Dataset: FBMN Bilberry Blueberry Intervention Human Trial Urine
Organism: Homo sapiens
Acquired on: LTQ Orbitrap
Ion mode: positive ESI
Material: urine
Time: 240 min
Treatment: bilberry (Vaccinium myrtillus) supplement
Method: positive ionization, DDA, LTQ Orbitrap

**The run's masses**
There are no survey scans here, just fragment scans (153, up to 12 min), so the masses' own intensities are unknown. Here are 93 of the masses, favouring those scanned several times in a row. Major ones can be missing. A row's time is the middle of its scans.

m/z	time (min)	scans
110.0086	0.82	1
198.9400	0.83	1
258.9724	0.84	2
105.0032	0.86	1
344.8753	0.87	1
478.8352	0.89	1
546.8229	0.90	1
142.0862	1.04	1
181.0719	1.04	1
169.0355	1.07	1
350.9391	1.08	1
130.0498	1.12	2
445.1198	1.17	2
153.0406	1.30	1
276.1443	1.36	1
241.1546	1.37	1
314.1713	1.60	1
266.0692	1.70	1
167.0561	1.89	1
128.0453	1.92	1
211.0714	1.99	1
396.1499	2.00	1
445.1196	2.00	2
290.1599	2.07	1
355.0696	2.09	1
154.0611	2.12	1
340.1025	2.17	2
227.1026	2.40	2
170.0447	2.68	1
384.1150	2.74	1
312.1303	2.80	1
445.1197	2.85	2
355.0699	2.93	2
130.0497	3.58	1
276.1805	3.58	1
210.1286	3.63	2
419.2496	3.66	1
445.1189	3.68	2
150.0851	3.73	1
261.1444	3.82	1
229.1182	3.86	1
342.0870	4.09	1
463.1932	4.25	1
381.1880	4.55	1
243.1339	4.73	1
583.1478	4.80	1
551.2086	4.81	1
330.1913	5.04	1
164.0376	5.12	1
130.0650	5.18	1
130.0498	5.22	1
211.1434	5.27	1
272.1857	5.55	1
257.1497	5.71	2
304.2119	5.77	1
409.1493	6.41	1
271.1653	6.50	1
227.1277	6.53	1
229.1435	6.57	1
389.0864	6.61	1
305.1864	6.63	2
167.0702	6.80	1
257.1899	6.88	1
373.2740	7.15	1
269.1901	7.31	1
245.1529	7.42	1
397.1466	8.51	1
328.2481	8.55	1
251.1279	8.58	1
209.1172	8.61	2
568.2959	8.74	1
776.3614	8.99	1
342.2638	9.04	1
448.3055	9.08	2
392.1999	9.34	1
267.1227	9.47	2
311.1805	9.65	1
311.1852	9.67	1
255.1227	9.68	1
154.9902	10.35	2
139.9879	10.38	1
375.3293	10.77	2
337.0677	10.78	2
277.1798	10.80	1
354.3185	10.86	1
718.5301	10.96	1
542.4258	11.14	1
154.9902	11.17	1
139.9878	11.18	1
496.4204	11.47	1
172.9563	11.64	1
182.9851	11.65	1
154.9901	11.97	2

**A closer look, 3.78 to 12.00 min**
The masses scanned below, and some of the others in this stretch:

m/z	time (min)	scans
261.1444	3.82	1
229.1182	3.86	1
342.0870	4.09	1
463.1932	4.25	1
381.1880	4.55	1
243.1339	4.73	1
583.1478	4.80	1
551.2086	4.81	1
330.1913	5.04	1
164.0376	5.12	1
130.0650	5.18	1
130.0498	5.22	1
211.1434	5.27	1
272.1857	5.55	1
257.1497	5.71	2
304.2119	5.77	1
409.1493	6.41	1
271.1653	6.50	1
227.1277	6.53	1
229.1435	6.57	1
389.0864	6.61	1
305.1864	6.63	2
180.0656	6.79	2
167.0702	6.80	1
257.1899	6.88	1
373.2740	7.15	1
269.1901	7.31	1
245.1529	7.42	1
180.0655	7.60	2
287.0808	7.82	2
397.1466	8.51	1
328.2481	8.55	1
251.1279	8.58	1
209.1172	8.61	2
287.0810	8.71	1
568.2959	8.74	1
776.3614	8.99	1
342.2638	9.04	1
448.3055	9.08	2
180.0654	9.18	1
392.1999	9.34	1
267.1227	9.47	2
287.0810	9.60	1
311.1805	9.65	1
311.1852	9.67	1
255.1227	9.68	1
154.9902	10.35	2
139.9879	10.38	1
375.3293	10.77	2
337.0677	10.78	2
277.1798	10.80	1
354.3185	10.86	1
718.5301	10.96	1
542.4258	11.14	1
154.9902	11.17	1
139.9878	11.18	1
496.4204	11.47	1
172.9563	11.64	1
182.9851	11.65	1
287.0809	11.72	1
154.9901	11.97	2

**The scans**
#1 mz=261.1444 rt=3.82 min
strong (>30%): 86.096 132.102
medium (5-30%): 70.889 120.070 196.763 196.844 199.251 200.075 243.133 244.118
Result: Ion C11H21N2O5+, likely [M+H]+ of C11H20N2O5; structure open. Class: Carboxylic acids and derivatives.
Chance of each structure for C11H20N2O5 [M+H]+:
  gamma-Glutamylleucine, CC(C)CC(NC(=O)CCC(N)C(=O)O)C(=O)O: 0.38
  gamma-Glu-Ile, CCC(C)C(NC(=O)CCC(N)C(=O)O)C(=O)O: 0.07
  not listed: 0.55
Peak assignments:
  86.096 C5H12N+
  132.102 C6H14NO2+
  243.133 C11H19N2O4+ (loss of H2O)
  244.118 C11H18NO5+ (loss of NH3)

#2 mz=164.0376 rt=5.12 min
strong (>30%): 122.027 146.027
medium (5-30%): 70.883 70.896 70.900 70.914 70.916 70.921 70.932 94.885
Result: Tentatively N-acetyl-l-cysteine, CC(=O)NC(CS)C(=O)O or a related isomer (C5H9NO3S, [M+H]+).
Chance of each structure for C5H9NO3S [M+H]+:
  N-acetyl-l-cysteine, CC(=O)NC(CS)C(=O)O: 0.43
  not listed: 0.57
Peak assignments:
  122.027 C3H8NO2S+ (loss of C2H2O)
  146.027 C5H8NO2S+ (loss of H2O)

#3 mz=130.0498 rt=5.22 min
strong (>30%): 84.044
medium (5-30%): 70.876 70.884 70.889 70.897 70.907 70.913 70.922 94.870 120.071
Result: Composition C5H8NO3+; not identified further. Class: Carboxylic acids and derivatives.
Chance of each structure:
  Pyroglutamic acid, O=C1CCC(C(=O)O)N1 as [M+H]+: 0.04
  4-hydroxy-2,3-dihydro-1H-pyrrole-2-carboxylic acid, O=C(O)C1CC(O)=CN1 as [M+H]+: 0.04
  3,4-dihydro-2H-1,4-oxazine-3-carboxylic acid, O=C(O)C1COC=CN1 as [M+H]+: 0.04
  glutamic acid, NC(CCC(=O)O)C(=O)O as [M+H-H2O]+: 0.04
  not listed: 0.84
Peak assignments:
  84.044 C4H6NO+ (loss of CH2O2)

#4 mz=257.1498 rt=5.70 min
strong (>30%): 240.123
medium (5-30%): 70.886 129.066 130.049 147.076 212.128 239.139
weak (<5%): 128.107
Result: Ion C12H21N2O4+, likely [M+H]+ of C12H20N2O4; structure open. Class: Carboxylic acids and derivatives.
Peak assignments:
  128.107 C7H14NO+
  129.066 C5H9N2O2+
  130.049 C5H8NO3+
  147.076 C5H11N2O3+
  212.128 C11H18NO3+ (loss of CH3NO)
  239.139 C12H19N2O3+ (loss of H2O)
  240.123 C12H18NO4+ (loss of NH3)

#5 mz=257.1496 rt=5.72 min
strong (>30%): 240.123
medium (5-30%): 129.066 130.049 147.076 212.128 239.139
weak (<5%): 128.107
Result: Ion C12H21N2O4+, likely [M+H]+ of C12H20N2O4; structure open.
Peak assignments:
  128.107 C7H14NO+
  129.066 C5H9N2O2+
  130.049 C5H8NO3+
  147.076 C5H11N2O3+
  212.128 C11H18NO3+ (loss of CH3NO)
  239.139 C12H19N2O3+ (loss of H2O)
  240.123 C12H18NO4+ (loss of NH3)

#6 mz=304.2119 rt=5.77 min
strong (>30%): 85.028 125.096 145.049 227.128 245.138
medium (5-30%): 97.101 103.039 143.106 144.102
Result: Composition C15H30NO5+; not identified further.
Peak assignments:
  85.028 C4H5O2+
  97.101 C7H13+
  103.039 C4H7O3+
  125.096 C8H13O+
  143.106 C8H15O2+
  144.102 C7H14NO2+
  145.049 C6H9O4+
  227.128 C12H19O4+
  245.138 C12H21O5+ (loss of C3H9N)

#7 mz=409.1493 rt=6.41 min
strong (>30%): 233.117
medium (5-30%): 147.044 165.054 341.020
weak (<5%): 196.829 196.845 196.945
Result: Ion formula probably C20H25O9+.
Peak assignments:
  147.044 C9H7O2+
  165.054 C9H9O3+
  233.117 C14H17O3+

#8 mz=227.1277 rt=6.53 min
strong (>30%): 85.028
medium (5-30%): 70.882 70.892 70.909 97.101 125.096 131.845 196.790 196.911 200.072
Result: Composition C12H19O4+; not identified further.
Peak assignments:
  85.028 C4H5O2+
  97.101 C7H13+
  125.096 C8H13O+

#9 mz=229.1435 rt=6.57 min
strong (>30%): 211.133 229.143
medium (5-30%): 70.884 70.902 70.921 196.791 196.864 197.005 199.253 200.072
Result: Ion formula probably C12H21O4+. Much of the strong signal is not assigned to this ion.

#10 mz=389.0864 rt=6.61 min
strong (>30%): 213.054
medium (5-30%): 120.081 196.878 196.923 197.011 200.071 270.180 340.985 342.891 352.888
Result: Ion formula probably C19H17O9+.
Chance of each structure for C19H16O9 [M+H]+:
  O=C(O)C1OC(Oc2ccc3oc4ccccc4c(=O)c3c2)C(O)C(O)C1O: 0.10
  not listed: 0.90
Peak assignments:
  213.054 C13H9O3+

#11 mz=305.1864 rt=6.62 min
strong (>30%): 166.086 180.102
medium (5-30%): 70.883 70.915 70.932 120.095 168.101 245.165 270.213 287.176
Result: Ion C17H25N2O3+, likely [M+H]+ of C17H24N2O3; structure open. This scan alone may not settle the call.
Peak assignments:
  166.086 C9H12NO2+
  168.101 C9H14NO2+
  180.102 C10H14NO2+
  245.165 C15H21N2O+ (loss of C2H4O2)

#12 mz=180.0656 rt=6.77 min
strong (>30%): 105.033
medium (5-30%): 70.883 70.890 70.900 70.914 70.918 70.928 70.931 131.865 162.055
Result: Likely Hippuric acid, O=C(O)CNC(=O)c1ccccc1 or a close isomer (C9H9NO3, [M+H]+).
Chance of each structure for C9H9NO3 [M+H]+:
  Hippuric acid, O=C(O)CNC(=O)c1ccccc1: 0.36
  not listed: 0.64
Peak assignments:
  105.033 C7H5O+ (loss of C2H5NO2)
  162.055 C9H8NO2+ (loss of H2O)

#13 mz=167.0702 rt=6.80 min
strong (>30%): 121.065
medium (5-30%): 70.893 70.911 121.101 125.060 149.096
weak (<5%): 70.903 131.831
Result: Ion C9H11O3+, likely [M+H]+ of C9H10O3; structure open.
Peak assignments:
  121.065 C8H9O+ (loss of CH2O2)
  125.060 C7H9O2+ (loss of C2H2O)

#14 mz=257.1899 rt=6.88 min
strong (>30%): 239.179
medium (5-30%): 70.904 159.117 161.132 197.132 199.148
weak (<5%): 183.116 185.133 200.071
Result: Composition C18H25O+; not identified further.
Chance of each structure for C18H24O [M+H]+:
  CC12CC=C3C4=C(CCCC4)CCC3C1CCC2=O: 0.21
  CC12CCC3C(C=C4C=CCCC43C)C1CCC2=O: 0.05
  Cc1ccc2c(c1)C1(C)CCCC(C)(C=O)C1CC2: 0.03
  not listed: 0.71
Peak assignments:
  159.117 C12H15+ (loss of C6H10O)
  161.132 C12H17+ (loss of C6H8O)
  183.116 C14H15+ (loss of C4H10O)
  185.133 C14H17+ (loss of C4H8O)
  197.132 C15H17+ (loss of C3H8O)
  199.148 C15H19+ (loss of C3H6O)
  239.179 C18H23+ (loss of H2O)

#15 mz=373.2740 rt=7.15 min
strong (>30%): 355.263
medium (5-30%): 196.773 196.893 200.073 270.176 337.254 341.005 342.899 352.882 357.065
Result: Ion formula probably C24H37O3+.
Peak assignments:
  355.263 C24H35O2+ (loss of H2O)

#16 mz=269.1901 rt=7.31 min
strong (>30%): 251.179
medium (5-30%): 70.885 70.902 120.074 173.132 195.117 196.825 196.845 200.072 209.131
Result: Ion formula probably C19H25O+.
Peak assignments:
  173.132 C13H17+ (loss of C6H8O)
  195.117 C15H15+ (loss of C4H10O)
  209.131 C16H17+ (loss of C3H8O)
  251.179 C19H23+ (loss of H2O)

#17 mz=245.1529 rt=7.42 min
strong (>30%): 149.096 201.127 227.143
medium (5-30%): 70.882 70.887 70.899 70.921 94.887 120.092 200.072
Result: Composition C16H21O2+; not identified further.
Peak assignments:
  149.096 C10H13O+ (loss of C6H8O)
  201.127 C14H17O+ (loss of C2H4O)
  227.143 C16H19O+ (loss of H2O)

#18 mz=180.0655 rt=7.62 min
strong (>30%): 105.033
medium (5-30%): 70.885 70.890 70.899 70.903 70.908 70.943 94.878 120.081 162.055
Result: Tentatively Hippuric acid, O=C(O)CNC(=O)c1ccccc1 or a related isomer (C9H9NO3, [M+H]+).
Chance of each structure for C9H9NO3 [M+H]+:
  Hippuric acid, O=C(O)CNC(=O)c1ccccc1: 0.36
  not listed: 0.64
Peak assignments:
  105.033 C7H5O+ (loss of C2H5NO2)
  162.055 C9H8NO2+ (loss of H2O)

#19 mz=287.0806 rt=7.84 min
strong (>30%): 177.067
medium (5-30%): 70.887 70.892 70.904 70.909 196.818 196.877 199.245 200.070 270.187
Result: Tentatively CCC1(COP(C)(=O)OC)COP(C)(=O)OC1 (C9H20O6P2, [M+H]+). This scan alone may not settle the call.
Chance of each structure for C9H20O6P2 [M+H]+:
  CCC1(COP(C)(=O)OC)COP(C)(=O)OC1: 0.66
  not listed: 0.34
Peak assignments:
  177.067 C7H14O3P+

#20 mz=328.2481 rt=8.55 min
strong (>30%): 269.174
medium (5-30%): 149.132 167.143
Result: Composition C18H34NO4+; not identified further. Class: Fatty Acyls.
Peak assignments:
  149.132 C11H17+
  167.143 C11H19O+
  269.174 C15H25O4+ (loss of C3H9N)

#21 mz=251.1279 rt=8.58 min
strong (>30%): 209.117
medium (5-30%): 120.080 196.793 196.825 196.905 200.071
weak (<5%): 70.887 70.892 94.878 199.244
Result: Ion formula probably C14H19O4+.
Chance of each structure for C14H20O5 [M+H-H2O]+:
  CCCCCc1oc(CCC(=O)O)c(C(=O)O)c1C: 0.12
  not listed: 0.88
Peak assignments:
  209.117 C12H17O3+ (loss of C2H2O)

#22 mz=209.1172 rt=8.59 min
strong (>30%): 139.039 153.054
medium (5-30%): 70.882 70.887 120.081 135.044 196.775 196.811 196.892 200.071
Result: Composition C12H17O3+; not identified further. This scan alone may not settle the call.
Chance of each structure for C12H16O3 [M+H]+:
  Primin, CCCCCC1=CC(=O)C=C(OC)C1=O: 0.12
  not listed: 0.88
Peak assignments:
  135.044 C8H7O2+ (loss of C4H10O)
  139.039 C7H7O3+ (loss of C5H10)
  153.054 C8H9O3+ (loss of C4H8)

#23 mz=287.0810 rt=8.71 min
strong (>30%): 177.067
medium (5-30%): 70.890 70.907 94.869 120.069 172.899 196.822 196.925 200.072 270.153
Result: Tentatively CCC1(COP(C)(=O)OC)COP(C)(=O)OC1 (C9H20O6P2, [M+H]+). This scan alone may not settle the call.
Chance of each structure for C9H20O6P2 [M+H]+:
  CCC1(COP(C)(=O)OC)COP(C)(=O)OC1: 0.59
  not listed: 0.41
Peak assignments:
  177.067 C7H14O3P+

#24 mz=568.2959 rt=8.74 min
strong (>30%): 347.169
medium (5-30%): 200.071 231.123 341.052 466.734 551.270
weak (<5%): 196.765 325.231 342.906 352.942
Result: Precursor loses NH3 to 551.270. Formula candidates: C25H46NO13+ 0.63. Top candidate: [M+NH4]+ of C25H42O13. If C25H46NO13+: fragment formulas: 551.270 C25H43O13+, 347.169 C16H27O8+, 231.123 C11H19O5+. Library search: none.

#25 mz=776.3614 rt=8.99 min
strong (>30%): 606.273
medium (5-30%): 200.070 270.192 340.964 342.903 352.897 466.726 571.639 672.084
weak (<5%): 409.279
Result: Tentatively Cobicistat, CC(C)c1nc(CN(C)C(=O)NC(CCN2CCOCC2)C(=O)NC(CCC(Cc2ccccc2)NC(=O)OCc2cncs2)Cc2ccccc2)cs1 (C40H53N7O5S2, [M+H]+). Class: Carboxylic acids and derivatives.
Chance of each structure for C40H53N7O5S2 [M+H]+:
  Cobicistat, CC(C)c1nc(CN(C)C(=O)NC(CCN2CCOCC2)C(=O)NC(CCC(Cc2ccccc2)NC(=O)OCc2cncs2)Cc2ccccc2)cs1: 0.61
  CC(C)c1nc(CN(C)C(=O)NC(CCN2CCC(O)C2)C(=O)NC(CCC(Cc2ccccc2)NC(=O)OCc2cncs2)Cc2ccccc2)cs1: 0.05
  not listed: 0.34
Peak assignments:
  270.192 C12H24N5O2+
  606.273 C32H40N5O5S+

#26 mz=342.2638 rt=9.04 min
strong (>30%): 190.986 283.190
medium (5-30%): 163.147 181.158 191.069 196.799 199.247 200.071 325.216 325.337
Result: Composition C19H36NO4+; not identified further.

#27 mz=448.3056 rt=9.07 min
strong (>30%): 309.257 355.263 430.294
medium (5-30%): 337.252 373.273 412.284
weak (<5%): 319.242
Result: Composition C26H42NO5+; not identified further.
Peak assignments:
  309.257 C23H33+
  319.242 C24H31+
  337.252 C24H33O+
  355.263 C24H35O2+ (loss of C2H7NO3)
  373.273 C24H37O3+ (loss of C2H5NO2)
  412.284 C26H38NO3+ (loss of 2 H2O)
  430.294 C26H40NO4+ (loss of H2O)

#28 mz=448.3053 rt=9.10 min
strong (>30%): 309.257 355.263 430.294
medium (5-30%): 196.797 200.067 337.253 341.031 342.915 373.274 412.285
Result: Ion C26H42NO5+, likely [M+H]+ of C26H41NO5; structure open.
Chance of each structure for C26H41NO5 [M+H]+:
  CC(CCC(=O)NCC(=O)O)C1CCC2C3CCC4CC(O)CCC4(C)C3CC(=O)C12C (in silico): 0.18
  not listed: 0.82
Peak assignments:
  309.257 C23H33+
  337.253 C24H33O+
  355.263 C24H35O2+ (loss of C2H7NO3)
  373.274 C24H37O3+ (loss of C2H5NO2)
  430.294 C26H40NO4+ (loss of H2O)

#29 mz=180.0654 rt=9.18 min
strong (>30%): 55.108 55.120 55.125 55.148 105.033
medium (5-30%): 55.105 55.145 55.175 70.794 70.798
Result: Hippuric acid, O=C(O)CNC(=O)c1ccccc1; C9H9NO3, [M+H]+. No standard was run. Much of the strong signal is not assigned to this ion.

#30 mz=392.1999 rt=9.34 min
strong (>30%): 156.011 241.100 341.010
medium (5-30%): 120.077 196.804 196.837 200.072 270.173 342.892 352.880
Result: Ion formula probably C20H30N3O3S+.
Chance of each structure for C20H29N3O3S [M+H]+:
  CC(C)CN(CC(O)C(N)Cc1ccccc1)S(=O)(=O)c1ccc(N)cc1: 0.32
  CC(C)CN(CCC(N)Cc1ccc(O)cc1)S(=O)(=O)c1ccc(N)cc1 (in silico): 0.07
  not listed: 0.61
Peak assignments:
  120.077 C3H10N3O2+
  156.011 C6H6NO2S+
  241.100 C11H17N2O2S+
  270.173 C17H22N2O+•

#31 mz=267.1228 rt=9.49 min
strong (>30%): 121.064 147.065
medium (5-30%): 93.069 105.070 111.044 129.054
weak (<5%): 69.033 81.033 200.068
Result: Composition C14H19O5+; not identified further.
Peak assignments:
  69.033 C4H5O+
  81.033 C5H5O+
  93.069 C7H9+
  105.070 C8H9+
  111.044 C6H7O2+
  121.064 C8H9O+
  129.054 C6H9O3+
  147.065 C6H11O4+

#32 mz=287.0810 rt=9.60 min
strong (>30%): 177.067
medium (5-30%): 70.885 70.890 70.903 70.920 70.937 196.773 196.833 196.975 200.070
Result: Ion formula probably C9H21O6P2+. This scan alone may not settle the call.

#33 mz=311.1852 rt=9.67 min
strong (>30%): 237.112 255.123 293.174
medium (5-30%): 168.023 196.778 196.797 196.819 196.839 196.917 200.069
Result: Ion formula probably C17H27O5+. This scan alone may not settle the call.
Peak assignments:
  237.112 C13H17O4+ (loss of C4H10O)
  255.123 C13H19O5+ (loss of C4H8)
  293.174 C17H25O4+ (loss of H2O)

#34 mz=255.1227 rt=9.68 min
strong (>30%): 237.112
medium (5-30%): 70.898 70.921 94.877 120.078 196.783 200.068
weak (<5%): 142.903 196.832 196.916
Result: Ion C13H19O5+, likely [M+H]+ of C13H18O5; structure open.
Peak assignments:
  237.112 C13H17O4+ (loss of H2O)

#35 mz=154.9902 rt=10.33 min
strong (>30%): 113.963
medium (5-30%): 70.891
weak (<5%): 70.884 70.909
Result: Likely inorganic or metal-containing ion.

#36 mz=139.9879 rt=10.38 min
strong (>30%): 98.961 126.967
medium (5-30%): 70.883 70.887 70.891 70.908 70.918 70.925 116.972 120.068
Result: Likely inorganic or metal-containing ion.

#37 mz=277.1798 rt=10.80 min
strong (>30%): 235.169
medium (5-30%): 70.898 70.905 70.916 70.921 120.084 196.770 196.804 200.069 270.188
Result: Ion formula probably C17H25O3+.
Peak assignments:
  235.169 C15H23O2+ (loss of C2H2O)

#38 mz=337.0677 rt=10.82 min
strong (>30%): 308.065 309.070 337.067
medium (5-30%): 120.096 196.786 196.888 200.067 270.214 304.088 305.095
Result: Ion formula probably C23H13OS+. This scan alone may not settle the call.

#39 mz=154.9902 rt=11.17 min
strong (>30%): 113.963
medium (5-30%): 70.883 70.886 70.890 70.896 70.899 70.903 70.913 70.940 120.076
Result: Likely inorganic or metal-containing ion.

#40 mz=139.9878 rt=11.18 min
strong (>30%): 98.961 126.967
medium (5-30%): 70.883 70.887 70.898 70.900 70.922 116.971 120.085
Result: Likely inorganic or metal-containing ion.

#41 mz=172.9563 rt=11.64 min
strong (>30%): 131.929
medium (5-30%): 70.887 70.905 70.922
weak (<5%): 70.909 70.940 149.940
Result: Likely inorganic or metal-containing ion.

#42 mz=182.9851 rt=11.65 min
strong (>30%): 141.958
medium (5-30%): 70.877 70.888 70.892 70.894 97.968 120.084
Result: Likely inorganic or metal-containing ion.

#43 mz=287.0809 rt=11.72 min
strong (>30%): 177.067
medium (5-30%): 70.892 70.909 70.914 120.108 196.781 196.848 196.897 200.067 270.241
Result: Ion formula probably C9H21O6P2+. This scan alone may not settle the call.

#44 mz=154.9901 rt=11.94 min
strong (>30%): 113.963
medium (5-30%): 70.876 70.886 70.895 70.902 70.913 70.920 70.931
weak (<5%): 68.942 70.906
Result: Likely inorganic or metal-containing ion.

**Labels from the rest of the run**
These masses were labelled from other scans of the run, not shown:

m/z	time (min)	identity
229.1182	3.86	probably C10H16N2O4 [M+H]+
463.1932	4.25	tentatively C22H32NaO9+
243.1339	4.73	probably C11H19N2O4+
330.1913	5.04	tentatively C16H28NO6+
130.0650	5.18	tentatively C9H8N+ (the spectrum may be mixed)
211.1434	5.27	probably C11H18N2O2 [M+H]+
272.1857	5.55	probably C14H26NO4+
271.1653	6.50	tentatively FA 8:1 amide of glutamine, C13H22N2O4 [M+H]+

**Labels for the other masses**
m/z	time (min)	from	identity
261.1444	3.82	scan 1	probably C11H20N2O5 [M+H]+
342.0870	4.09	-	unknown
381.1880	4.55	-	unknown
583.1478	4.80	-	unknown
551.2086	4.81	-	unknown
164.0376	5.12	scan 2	tentatively N-acetyl-l-cysteine or an isomer, C5H9NO3S [M+H]+
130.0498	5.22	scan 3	C5H8NO3+
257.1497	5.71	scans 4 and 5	probably C12H20N2O4 [M+H]+
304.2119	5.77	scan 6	C15H30NO5+
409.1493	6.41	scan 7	tentatively C20H25O9+
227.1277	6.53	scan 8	C12H19O4+
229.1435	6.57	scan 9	tentatively C12H21O4+ (the spectrum may be mixed)
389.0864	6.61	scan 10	tentatively C19H17O9+
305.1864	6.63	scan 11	probably C17H24N2O3 [M+H]+
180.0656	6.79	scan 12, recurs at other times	likely Hippuric acid or an isomer, C9H9NO3 [M+H]+ (perhaps background, or a peak's tail)
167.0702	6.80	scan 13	probably C9H10O3 [M+H]+
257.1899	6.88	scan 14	C18H25O+
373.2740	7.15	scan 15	tentatively C24H37O3+
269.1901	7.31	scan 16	tentatively C19H25O+
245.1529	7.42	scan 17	C16H21O2+
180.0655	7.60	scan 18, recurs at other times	tentatively Hippuric acid or an isomer, C9H9NO3 [M+H]+ (perhaps background, or a peak's tail)
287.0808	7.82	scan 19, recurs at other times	tentatively CCC1(COP(C)(=O)OC)COP(C)(=O)OC1, C9H20O6P2 [M+H]+, usually a lab contaminant (perhaps background, or a peak's tail)
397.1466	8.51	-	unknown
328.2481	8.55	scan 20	C18H34NO4+
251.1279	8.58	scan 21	tentatively C14H19O4+
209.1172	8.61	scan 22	probably C12H17O3+
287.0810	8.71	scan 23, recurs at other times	tentatively CCC1(COP(C)(=O)OC)COP(C)(=O)OC1, C9H20O6P2 [M+H]+, usually a lab contaminant (perhaps background, or a peak's tail)
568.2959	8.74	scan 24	unknown
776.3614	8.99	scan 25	tentatively Cobicistat, C40H53N7O5S2 [M+H]+
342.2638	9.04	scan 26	probably C19H36NO4+
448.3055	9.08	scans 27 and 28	probably C26H41NO5 [M+H]+
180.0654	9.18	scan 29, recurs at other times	likely Hippuric acid, C9H9NO3 [M+H]+ (the spectrum may be mixed) (perhaps background, or a peak's tail)
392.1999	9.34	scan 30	tentatively C20H30N3O3S+
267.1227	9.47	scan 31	C14H19O5+
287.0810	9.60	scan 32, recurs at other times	tentatively C9H21O6P2+ (perhaps background, or a peak's tail)
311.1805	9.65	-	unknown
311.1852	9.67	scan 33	tentatively C17H27O5+
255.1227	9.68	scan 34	probably C13H18O5 [M+H]+
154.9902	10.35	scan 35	probably an inorganic or metal-containing ion
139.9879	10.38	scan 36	probably an inorganic or metal-containing ion
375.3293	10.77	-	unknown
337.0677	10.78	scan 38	tentatively C23H13OS+
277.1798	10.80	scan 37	tentatively C17H25O3+
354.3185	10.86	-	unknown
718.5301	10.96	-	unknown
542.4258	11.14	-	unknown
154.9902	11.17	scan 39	probably an inorganic or metal-containing ion
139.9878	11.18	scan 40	probably an inorganic or metal-containing ion
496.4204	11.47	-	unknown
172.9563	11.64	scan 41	probably an inorganic or metal-containing ion
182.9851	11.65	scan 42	probably an inorganic or metal-containing ion
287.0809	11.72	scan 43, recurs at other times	tentatively C9H21O6P2+ (perhaps background, or a peak's tail)
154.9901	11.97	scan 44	probably an inorganic or metal-containing ion